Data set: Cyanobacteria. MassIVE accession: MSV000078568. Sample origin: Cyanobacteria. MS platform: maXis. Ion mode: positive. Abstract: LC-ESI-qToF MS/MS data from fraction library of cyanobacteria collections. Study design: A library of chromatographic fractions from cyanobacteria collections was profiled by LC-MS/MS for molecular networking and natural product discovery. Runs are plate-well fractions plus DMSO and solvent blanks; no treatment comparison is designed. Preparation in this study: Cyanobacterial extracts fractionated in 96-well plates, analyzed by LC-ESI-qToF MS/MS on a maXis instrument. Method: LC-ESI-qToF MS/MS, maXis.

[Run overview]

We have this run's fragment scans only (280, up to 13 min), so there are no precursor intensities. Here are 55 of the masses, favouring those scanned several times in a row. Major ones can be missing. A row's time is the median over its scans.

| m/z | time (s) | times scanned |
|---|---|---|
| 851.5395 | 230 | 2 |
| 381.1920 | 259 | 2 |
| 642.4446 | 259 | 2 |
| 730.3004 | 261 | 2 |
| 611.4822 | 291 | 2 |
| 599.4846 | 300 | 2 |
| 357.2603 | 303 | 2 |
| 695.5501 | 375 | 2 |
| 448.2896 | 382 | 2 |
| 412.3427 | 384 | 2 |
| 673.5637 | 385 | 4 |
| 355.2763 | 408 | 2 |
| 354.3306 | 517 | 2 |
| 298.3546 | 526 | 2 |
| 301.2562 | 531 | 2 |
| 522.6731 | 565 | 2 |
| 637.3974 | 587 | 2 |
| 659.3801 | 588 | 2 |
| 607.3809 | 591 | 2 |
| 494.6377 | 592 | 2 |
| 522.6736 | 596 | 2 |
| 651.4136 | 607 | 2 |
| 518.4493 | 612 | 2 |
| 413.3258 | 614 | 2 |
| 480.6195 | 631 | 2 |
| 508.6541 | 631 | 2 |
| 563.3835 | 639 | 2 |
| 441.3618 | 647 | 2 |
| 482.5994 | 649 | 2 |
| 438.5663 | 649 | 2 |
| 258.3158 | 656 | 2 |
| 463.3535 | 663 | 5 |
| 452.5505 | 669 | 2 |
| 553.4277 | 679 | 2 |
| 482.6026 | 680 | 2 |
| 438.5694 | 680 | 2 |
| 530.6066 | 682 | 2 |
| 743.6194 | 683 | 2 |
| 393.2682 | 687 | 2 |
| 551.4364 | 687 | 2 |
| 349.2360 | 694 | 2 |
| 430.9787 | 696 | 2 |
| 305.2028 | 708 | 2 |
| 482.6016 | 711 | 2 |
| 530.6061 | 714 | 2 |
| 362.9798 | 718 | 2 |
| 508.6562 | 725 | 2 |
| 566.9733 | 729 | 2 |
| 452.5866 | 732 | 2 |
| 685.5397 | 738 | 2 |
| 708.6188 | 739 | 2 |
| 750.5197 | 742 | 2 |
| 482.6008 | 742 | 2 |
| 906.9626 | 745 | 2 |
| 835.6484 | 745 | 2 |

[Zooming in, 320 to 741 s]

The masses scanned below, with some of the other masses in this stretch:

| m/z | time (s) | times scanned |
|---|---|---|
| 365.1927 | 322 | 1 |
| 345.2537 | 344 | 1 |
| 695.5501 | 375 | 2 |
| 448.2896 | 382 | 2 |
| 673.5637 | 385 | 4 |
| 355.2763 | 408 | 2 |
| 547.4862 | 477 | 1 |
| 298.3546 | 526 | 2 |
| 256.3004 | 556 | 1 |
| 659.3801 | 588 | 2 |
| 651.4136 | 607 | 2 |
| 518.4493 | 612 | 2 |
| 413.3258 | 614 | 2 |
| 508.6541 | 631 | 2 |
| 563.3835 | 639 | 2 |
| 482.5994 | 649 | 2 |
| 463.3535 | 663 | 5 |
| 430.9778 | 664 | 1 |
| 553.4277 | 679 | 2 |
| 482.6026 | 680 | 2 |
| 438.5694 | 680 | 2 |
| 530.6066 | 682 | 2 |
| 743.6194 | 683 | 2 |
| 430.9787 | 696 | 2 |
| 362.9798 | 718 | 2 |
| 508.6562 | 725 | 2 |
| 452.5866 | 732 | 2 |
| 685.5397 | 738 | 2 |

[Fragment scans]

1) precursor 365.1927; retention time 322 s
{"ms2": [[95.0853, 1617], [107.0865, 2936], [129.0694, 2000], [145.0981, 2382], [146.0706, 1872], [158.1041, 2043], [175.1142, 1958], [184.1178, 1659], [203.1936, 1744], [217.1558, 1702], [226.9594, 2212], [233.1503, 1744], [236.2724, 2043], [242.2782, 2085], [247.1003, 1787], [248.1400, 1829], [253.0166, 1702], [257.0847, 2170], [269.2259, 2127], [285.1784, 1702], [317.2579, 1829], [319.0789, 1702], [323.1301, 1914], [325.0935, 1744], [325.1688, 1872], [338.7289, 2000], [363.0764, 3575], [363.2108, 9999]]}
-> Ion formula probably C22H30NaOS+. This ion alone may not settle the call.

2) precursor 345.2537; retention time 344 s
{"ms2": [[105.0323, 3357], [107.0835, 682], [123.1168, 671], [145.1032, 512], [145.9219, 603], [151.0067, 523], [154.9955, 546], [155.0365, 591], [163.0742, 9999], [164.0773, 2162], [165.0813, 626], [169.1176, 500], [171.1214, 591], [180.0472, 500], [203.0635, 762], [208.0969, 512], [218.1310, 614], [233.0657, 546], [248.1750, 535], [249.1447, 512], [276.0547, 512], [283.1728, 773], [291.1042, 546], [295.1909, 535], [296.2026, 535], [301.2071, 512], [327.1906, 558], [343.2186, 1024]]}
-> Ion formula probably C21H33N2O2+. Estimated probability 0.53.
Peak assignments: 105.0323: C7H5O+; 123.1168: C9H15+; 163.0742: C10H11O2+ (loss of C11H22N2); 296.2026: C20H26NO+

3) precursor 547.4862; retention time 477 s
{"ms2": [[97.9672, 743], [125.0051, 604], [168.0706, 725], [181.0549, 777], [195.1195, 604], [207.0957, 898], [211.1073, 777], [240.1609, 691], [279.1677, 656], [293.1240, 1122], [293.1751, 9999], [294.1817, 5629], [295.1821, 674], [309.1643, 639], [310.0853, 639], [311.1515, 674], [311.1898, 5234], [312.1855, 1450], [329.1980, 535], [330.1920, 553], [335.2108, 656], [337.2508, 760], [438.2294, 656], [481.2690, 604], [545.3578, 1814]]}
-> Ion formula probably C32H68O4P+.

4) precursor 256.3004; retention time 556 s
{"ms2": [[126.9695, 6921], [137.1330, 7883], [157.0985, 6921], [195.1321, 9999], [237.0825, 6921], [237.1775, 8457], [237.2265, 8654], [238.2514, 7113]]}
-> Ion formula probably C17H38N+.

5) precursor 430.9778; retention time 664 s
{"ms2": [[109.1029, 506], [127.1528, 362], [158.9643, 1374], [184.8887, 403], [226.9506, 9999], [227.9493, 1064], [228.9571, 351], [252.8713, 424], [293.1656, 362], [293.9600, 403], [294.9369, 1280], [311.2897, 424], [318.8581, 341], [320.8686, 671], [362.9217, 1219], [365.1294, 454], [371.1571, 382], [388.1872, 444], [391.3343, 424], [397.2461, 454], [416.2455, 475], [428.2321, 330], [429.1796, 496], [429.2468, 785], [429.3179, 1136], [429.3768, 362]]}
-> Likely inorganic or metal-containing ion. Estimated probability 0.80.

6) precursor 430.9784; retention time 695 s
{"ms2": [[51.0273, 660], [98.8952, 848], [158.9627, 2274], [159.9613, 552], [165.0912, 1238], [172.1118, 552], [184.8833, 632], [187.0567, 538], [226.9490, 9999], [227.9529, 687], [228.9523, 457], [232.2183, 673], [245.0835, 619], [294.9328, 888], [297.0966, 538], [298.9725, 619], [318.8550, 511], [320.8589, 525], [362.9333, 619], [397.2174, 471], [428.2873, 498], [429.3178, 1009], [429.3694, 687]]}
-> Likely inorganic or metal-containing ion. Estimated probability 0.80.

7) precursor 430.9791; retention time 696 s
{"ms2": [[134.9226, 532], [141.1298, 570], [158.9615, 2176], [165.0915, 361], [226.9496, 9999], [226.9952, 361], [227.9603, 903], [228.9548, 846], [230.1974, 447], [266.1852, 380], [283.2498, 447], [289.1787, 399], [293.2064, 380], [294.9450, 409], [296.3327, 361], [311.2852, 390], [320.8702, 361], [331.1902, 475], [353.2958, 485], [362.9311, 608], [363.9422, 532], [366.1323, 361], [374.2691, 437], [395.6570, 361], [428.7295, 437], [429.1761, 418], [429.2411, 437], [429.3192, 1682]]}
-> Likely inorganic or metal-containing ion. This scan alone may not settle the call. Estimated probability 0.76.

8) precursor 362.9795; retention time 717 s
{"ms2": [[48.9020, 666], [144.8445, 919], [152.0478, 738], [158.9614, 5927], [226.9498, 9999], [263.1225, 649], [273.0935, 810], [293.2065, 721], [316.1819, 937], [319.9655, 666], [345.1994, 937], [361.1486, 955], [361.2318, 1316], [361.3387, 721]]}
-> Likely inorganic or metal-containing ion. This scan alone may not settle the call. Estimated probability 0.55.

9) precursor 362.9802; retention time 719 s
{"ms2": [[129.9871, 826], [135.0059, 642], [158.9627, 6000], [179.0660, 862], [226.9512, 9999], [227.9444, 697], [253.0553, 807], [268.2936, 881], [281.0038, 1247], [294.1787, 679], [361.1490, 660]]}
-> Likely inorganic or metal-containing ion. This scan alone may not settle the call. Estimated probability 0.52.

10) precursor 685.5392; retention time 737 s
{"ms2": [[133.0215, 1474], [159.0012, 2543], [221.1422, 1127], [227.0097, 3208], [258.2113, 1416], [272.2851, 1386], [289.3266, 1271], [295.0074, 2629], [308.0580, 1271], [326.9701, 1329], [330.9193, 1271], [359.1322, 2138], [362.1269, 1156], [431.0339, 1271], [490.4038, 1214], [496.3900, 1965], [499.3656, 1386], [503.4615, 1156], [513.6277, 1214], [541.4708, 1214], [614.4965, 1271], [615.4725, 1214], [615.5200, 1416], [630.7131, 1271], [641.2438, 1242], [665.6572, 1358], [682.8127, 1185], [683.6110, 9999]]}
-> Ion formula probably C41H74NaO6+. This ion alone may not settle the call.

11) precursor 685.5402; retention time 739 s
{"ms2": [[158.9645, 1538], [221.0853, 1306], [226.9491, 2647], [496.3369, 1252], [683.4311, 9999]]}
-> Ion formula probably C41H74NaO6+. This ion alone may not settle the call.

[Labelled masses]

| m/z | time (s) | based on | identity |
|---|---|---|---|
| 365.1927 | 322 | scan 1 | tentatively C22H30NaOS+ |
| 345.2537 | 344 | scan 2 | tentatively C21H33N2O2+ |
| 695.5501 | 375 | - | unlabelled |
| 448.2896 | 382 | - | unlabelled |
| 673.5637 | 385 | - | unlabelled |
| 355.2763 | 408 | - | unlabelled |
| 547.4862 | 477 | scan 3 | tentatively C32H68O4P+ |
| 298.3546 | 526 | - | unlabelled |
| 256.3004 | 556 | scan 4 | tentatively C17H38N+ |
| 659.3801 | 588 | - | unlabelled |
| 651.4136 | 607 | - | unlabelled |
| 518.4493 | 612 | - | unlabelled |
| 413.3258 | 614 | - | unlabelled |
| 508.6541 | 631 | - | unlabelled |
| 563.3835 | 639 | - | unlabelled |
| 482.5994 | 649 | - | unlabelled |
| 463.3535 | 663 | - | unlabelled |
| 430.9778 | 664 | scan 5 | probably an inorganic or metal-containing ion |
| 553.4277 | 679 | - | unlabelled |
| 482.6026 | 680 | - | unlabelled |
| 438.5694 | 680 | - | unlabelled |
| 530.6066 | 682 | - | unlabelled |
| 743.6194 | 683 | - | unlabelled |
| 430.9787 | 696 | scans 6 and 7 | probably an inorganic or metal-containing ion |
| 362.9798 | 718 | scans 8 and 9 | probably an inorganic or metal-containing ion |
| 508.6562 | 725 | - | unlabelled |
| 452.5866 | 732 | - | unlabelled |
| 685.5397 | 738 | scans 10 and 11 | tentatively C41H74NaO6+ |